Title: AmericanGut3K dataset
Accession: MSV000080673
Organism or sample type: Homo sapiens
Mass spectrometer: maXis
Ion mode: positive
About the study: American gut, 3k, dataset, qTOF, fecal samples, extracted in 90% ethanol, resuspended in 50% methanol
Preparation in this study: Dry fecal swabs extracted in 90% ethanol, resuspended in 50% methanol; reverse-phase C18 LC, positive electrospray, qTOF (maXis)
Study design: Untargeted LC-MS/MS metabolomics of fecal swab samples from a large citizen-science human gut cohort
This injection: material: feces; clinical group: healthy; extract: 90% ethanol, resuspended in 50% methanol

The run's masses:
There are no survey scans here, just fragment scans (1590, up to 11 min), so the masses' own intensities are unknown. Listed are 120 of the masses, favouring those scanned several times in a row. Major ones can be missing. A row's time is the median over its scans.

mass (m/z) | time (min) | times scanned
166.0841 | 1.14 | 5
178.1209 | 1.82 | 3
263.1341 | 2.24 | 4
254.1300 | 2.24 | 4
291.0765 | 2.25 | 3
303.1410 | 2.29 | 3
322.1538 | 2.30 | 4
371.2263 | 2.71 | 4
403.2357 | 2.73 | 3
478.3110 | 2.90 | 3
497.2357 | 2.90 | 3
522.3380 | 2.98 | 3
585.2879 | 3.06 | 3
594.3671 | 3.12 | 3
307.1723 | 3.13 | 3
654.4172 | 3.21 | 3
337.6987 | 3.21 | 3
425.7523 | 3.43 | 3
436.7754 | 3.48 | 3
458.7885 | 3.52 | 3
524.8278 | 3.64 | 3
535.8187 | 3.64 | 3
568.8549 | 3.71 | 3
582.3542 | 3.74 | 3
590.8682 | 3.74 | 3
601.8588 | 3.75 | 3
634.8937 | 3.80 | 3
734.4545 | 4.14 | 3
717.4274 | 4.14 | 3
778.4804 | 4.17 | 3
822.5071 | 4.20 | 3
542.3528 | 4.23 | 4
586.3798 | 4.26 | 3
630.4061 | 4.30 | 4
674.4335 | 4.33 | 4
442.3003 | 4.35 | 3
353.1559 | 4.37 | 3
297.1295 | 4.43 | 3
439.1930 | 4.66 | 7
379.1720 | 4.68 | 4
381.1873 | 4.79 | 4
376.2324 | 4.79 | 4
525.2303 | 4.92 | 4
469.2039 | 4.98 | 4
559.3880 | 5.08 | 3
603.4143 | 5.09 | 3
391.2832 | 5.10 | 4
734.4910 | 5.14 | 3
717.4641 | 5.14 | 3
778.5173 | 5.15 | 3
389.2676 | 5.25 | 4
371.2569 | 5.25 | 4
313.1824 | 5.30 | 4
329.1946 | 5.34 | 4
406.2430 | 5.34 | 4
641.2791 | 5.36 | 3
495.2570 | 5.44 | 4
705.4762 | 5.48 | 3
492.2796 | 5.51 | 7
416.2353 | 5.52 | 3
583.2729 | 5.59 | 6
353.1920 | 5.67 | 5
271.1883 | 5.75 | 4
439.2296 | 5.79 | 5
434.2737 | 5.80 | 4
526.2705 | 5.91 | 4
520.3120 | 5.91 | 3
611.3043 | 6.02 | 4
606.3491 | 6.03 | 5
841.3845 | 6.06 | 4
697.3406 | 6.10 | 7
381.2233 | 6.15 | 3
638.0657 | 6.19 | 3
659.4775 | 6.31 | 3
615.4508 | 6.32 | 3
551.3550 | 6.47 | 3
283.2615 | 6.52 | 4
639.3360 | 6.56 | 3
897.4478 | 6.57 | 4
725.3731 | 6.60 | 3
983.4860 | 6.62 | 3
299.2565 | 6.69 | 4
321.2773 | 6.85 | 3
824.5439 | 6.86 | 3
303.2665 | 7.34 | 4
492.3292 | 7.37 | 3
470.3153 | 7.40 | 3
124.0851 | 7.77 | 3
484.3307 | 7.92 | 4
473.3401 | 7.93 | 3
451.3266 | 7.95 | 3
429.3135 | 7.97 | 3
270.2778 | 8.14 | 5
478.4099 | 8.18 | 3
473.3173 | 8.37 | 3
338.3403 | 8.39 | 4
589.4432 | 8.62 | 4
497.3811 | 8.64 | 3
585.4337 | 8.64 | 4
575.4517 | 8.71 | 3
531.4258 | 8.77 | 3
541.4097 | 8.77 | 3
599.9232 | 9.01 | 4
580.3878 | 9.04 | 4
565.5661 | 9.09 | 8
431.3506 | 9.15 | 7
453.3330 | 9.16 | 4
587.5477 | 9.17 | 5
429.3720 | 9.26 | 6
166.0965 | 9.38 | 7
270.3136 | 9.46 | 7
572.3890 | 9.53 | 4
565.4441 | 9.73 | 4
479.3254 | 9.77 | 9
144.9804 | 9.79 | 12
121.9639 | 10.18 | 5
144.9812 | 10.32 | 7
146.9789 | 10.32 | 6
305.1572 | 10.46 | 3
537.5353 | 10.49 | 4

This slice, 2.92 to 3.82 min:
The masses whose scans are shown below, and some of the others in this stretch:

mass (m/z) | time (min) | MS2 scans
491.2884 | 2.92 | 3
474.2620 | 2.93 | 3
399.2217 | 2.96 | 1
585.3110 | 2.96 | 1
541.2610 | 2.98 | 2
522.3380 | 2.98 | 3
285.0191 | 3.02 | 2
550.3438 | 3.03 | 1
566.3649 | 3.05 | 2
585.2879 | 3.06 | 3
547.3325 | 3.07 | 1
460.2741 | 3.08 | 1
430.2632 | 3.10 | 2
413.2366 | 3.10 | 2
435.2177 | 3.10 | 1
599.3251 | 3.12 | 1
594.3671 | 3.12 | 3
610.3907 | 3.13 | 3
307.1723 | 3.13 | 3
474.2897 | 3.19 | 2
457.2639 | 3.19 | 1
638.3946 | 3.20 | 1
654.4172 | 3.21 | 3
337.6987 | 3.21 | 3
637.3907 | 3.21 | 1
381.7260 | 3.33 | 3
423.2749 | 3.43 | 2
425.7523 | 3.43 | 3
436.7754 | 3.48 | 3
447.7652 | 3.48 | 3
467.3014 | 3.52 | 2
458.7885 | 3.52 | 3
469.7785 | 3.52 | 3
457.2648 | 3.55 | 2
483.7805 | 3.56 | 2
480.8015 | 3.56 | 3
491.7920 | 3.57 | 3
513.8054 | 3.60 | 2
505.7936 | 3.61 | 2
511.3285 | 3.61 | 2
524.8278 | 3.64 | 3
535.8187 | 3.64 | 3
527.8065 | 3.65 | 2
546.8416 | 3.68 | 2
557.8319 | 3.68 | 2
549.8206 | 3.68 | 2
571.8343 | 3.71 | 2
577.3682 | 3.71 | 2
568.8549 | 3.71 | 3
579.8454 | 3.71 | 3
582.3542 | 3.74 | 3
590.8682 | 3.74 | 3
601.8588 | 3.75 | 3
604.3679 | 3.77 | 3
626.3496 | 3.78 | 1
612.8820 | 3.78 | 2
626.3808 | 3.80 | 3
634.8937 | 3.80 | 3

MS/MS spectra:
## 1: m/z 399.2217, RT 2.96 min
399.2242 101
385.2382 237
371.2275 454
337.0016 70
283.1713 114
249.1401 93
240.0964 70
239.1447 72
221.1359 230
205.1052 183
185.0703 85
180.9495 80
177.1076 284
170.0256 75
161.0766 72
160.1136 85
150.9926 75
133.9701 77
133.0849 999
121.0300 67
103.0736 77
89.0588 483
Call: Likely formula C17H34O10 ([M+H]+, ion C17H35O10+). Confidence 0.82.
Chance of each structure for C17H34O10 [M+H]+: O=C(O)CCOCCOCCOCCOCCOCCOCCOCCO (0.38); COC(=O)COCCOCCOCCOCCOCCOCCOCCO (0.07); not listed (0.55)
Assigned peaks: 399.2242 C17H35O10+ precursor; 371.2275 C16H35O9+ loss of CO; 89.0588 C4H9O2+

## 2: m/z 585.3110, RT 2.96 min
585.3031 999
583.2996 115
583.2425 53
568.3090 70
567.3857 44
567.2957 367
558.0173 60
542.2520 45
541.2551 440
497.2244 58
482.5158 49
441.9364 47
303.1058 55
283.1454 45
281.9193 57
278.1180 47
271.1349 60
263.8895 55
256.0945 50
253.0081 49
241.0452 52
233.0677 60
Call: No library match. Formula: undetermined.

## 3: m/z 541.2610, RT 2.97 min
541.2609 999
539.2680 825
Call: Best ion formula, uncertain: C22H46KO12+. A better scan would help confirm this.

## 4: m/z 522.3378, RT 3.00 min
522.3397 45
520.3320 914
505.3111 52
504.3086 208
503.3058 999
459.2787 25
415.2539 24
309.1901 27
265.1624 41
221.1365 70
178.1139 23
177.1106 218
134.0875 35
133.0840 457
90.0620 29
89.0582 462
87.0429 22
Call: Best ion formula, uncertain: C22H50NO12+. The selected precursor is its M+2 isotope peak. Confidence 0.56.

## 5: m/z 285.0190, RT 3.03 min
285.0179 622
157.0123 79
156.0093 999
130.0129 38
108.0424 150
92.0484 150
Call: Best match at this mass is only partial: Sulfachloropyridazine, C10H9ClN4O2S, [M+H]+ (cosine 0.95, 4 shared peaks). Formula: undetermined.

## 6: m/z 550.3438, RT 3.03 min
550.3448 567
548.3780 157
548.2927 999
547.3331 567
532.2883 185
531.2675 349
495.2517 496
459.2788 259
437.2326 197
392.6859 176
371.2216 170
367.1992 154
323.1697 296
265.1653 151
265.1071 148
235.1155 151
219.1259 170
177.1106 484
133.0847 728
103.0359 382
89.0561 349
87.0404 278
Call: Ion formula C23H52NO13+; adduct and structure open. A better scan would help confirm this. Some main peaks are unassigned, so the spectrum may be mixed.

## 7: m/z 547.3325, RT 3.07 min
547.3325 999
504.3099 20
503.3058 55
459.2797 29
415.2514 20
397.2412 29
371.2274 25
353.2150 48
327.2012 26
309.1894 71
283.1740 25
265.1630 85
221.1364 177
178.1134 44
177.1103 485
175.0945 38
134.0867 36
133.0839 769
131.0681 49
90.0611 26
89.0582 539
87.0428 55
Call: Best ion formula, uncertain: C24H51O13+. A better scan would help confirm this.

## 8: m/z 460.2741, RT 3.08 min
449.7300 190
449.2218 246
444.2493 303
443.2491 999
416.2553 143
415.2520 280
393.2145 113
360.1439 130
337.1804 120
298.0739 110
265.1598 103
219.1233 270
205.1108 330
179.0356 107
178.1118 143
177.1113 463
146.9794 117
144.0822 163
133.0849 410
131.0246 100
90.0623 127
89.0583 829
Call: Best ion formula, uncertain: C19H42NO11+. A better scan would help confirm this.

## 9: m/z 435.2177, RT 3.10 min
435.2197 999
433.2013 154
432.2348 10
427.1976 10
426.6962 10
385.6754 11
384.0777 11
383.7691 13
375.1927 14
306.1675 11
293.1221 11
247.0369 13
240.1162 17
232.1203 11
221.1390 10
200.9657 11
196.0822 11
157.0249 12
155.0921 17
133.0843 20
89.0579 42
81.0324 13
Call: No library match. Formula: undetermined. By mass alone: 155.0921 C6H11N4O+.

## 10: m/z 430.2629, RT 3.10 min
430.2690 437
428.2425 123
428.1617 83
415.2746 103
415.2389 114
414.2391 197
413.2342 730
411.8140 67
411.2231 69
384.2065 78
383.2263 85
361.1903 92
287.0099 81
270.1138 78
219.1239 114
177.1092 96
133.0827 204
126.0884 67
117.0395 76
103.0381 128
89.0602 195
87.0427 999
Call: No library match. Formula: undetermined. Precursor loses NH3 to 413.2342. By mass alone: 103.0381 C4H7O3+, 89.0602 C4H9O2+. Possible markers: 89.0602 (polyethylene glycol unit).

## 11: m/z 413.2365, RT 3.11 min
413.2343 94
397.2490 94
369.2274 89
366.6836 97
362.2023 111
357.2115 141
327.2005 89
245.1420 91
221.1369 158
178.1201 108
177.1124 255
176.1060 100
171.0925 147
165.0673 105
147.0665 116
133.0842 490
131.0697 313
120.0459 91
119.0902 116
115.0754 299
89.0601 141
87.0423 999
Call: Best ion formula, uncertain: C18H37O10+. Some main peaks are unassigned, so the spectrum may be mixed.

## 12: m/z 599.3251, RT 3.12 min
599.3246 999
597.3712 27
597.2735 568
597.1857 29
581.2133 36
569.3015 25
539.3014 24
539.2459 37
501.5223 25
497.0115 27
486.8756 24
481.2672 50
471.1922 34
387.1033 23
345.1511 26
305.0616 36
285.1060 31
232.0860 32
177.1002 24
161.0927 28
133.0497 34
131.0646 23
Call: Best ion formula, uncertain: C25H52NaO14+. This ion alone may not settle the call.

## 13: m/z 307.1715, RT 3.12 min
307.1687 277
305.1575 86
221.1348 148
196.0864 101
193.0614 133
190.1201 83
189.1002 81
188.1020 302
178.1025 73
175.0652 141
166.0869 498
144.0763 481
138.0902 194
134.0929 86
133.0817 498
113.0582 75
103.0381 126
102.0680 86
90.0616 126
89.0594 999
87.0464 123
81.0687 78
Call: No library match. Formula: undetermined. By mass alone: 103.0381 C4H7O3+, 89.0594 C4H9O2+. Possible markers: 89.0594 (polyethylene glycol unit).

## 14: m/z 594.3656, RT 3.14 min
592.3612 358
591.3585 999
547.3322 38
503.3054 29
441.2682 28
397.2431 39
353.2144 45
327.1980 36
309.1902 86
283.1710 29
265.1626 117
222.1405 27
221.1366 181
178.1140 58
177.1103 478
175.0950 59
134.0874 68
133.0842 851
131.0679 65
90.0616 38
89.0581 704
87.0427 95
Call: Best ion formula, uncertain: C25H56NO14+. A better scan would help confirm this. Some main peaks are unassigned, so the spectrum may be mixed.

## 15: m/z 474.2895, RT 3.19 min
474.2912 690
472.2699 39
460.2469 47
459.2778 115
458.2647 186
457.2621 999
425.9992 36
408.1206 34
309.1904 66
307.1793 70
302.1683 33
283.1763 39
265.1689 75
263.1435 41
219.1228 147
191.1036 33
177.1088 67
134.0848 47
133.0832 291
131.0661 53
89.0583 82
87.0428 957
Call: Best ion formula, uncertain: C20H44NO11+. A better scan would help confirm this.

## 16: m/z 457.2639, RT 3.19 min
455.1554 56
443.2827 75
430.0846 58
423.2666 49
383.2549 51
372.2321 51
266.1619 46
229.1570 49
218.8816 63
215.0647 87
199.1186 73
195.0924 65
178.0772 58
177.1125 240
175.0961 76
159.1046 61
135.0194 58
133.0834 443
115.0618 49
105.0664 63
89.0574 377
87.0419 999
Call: Best ion formula, uncertain: C20H41O11+. A better scan would help confirm this. Some main peaks are unassigned, so the spectrum may be mixed.

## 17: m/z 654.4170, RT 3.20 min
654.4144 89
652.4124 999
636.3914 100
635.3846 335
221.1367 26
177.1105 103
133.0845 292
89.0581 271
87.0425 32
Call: Likely HO-PEG14-OH, OCCOCCOCCOCCOCCOCCOCCOCCOCCOCCOCCOCCOCCOCCO (C28H58O15, [M+NH4]+). The selected precursor is its M+2 isotope peak. Confidence 0.71.

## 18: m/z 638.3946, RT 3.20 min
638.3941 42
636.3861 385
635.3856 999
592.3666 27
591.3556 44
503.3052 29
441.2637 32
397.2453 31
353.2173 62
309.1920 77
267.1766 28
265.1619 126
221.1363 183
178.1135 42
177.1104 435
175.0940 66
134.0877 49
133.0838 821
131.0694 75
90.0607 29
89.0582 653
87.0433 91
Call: Best ion formula, uncertain: C27H60NO15+. A better scan would help confirm this. Some main peaks are unassigned, so the spectrum may be mixed.

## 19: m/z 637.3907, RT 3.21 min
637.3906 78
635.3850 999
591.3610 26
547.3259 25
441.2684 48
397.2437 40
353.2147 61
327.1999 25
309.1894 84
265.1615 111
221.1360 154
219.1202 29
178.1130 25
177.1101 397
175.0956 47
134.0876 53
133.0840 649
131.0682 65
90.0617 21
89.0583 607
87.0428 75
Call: Best ion formula, uncertain: C28H59O15+. The selected precursor is its M+2 isotope peak.

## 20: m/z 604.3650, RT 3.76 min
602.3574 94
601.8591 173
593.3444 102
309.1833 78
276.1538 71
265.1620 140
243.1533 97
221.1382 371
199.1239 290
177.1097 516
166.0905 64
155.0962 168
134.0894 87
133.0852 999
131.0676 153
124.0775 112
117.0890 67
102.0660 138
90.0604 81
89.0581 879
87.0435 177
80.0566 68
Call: Best ion formula, uncertain: C30H54NO11+. A better scan would help confirm this.

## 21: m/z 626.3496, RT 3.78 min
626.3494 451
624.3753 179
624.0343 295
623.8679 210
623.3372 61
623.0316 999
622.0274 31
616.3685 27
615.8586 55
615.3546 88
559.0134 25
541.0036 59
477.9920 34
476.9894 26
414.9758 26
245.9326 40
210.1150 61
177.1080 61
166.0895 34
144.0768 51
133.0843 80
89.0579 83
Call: Best ion formula, uncertain: C30H53NNaO11+. This ion alone may not settle the call. Some main peaks are unassigned, so the spectrum may be mixed.

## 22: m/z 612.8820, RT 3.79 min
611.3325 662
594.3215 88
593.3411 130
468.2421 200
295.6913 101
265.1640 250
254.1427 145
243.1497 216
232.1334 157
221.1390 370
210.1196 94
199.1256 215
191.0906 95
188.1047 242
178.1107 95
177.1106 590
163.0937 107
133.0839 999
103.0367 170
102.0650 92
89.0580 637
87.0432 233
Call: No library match. Formula: undetermined. By mass alone: 102.0650 C3H8N3O+, 87.0432 C4H7O2+.

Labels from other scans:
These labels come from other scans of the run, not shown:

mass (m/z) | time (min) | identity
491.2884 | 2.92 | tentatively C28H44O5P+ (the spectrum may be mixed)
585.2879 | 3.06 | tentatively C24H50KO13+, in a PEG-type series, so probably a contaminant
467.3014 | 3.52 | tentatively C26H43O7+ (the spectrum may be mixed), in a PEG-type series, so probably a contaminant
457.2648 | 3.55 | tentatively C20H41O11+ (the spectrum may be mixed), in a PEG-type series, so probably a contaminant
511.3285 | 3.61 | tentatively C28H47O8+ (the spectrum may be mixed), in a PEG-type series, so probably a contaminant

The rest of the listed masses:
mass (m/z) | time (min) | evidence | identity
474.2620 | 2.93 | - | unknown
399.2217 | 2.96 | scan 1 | probably C17H34O10 [M+H]+
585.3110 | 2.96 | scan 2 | unknown
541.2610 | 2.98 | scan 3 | tentatively C22H46KO12+, in a PEG-type series, so probably a contaminant
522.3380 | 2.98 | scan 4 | perhaps an isotope peak of C22H50NO12+, in a PEG-type series, so probably a contaminant
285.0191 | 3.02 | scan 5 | unknown
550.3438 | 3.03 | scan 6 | probably C23H52NO13+ (the spectrum may be mixed)
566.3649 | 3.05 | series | probably an ethoxylated polymer, one of a series with steps of C2H4O
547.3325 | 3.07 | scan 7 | tentatively C24H51O13+
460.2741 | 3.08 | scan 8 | tentatively C19H42NO11+
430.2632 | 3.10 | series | probably an ethoxylated polymer, one of a series with steps of C2H4O
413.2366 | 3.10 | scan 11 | tentatively C18H37O10+ (the spectrum may be mixed), in a PEG-type series, so probably a contaminant
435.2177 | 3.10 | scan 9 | unknown
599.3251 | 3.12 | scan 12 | tentatively C25H52NaO14+
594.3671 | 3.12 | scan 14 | tentatively C25H56NO14+ (the spectrum may be mixed)
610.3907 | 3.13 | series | probably an ethoxylated polymer, one of a series with steps of C2H4O
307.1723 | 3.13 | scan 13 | unknown
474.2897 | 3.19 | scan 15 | tentatively C20H44NO11+, in a PEG-type series, so probably a contaminant
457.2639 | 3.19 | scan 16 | tentatively C20H41O11+ (the spectrum may be mixed), in a PEG-type series, so probably a contaminant
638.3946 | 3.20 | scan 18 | tentatively C27H60NO15+ (the spectrum may be mixed)
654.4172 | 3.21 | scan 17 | perhaps an isotope peak of C28H62NO15+, in a PEG-type series, so probably a contaminant
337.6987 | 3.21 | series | probably an ethoxylated polymer, one of a series with steps of C2H4O
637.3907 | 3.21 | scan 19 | perhaps an isotope peak of C28H59O15+
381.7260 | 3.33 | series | probably an ethoxylated polymer, one of a series with steps of C2H4O
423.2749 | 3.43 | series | probably an ethoxylated polymer, one of a series with steps of C2H4O
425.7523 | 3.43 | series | probably an ethoxylated polymer, one of a series with steps of C2H4O
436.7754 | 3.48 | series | probably an ethoxylated polymer, one of a series with steps of C2H4O
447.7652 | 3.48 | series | probably an ethoxylated polymer, one of a series with steps of C2H4O
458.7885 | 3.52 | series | probably an ethoxylated polymer, one of a series with steps of C2H4O
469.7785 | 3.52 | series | probably an ethoxylated polymer, one of a series with steps of C2H4O
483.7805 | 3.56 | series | probably an ethoxylated polymer, one of a series with steps of C2H4O
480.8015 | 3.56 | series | probably an ethoxylated polymer, one of a series with steps of C2H4O
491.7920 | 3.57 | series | probably an ethoxylated polymer, one of a series with steps of C2H4O
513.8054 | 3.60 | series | probably an ethoxylated polymer, one of a series with steps of C2H4O
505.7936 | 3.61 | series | probably an ethoxylated polymer, one of a series with steps of C2H4O
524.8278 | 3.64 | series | probably an ethoxylated polymer, one of a series with steps of C2H4O
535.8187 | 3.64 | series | probably an ethoxylated polymer, one of a series with steps of C2H4O
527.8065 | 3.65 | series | probably an ethoxylated polymer, one of a series with steps of C2H4O
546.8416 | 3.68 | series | probably an ethoxylated polymer, one of a series with steps of C2H4O
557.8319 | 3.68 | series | probably an ethoxylated polymer, one of a series with steps of C2H4O
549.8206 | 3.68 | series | probably an ethoxylated polymer, one of a series with steps of C2H4O
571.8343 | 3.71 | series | probably an ethoxylated polymer, one of a series with steps of C2H4O
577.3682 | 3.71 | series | probably an ethoxylated polymer, one of a series with steps of C2H4O
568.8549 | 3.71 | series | probably an ethoxylated polymer, one of a series with steps of C2H4O
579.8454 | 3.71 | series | probably an ethoxylated polymer, one of a series with steps of C2H4O
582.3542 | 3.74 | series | probably an ethoxylated polymer, one of a series with steps of C2H4O
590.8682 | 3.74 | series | probably an ethoxylated polymer, one of a series with steps of C2H4O
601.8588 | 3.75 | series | probably an ethoxylated polymer, one of a series with steps of C2H4O
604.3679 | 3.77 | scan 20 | tentatively C30H54NO11+, in a PEG-type series, so probably a contaminant
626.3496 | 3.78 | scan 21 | tentatively C30H53NNaO11+ (the spectrum may be mixed)
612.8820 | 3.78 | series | probably an ethoxylated polymer, one of a series with steps of C2H4O
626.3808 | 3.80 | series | probably an ethoxylated polymer, one of a series with steps of C2H4O
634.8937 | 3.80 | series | probably an ethoxylated polymer, one of a series with steps of C2H4O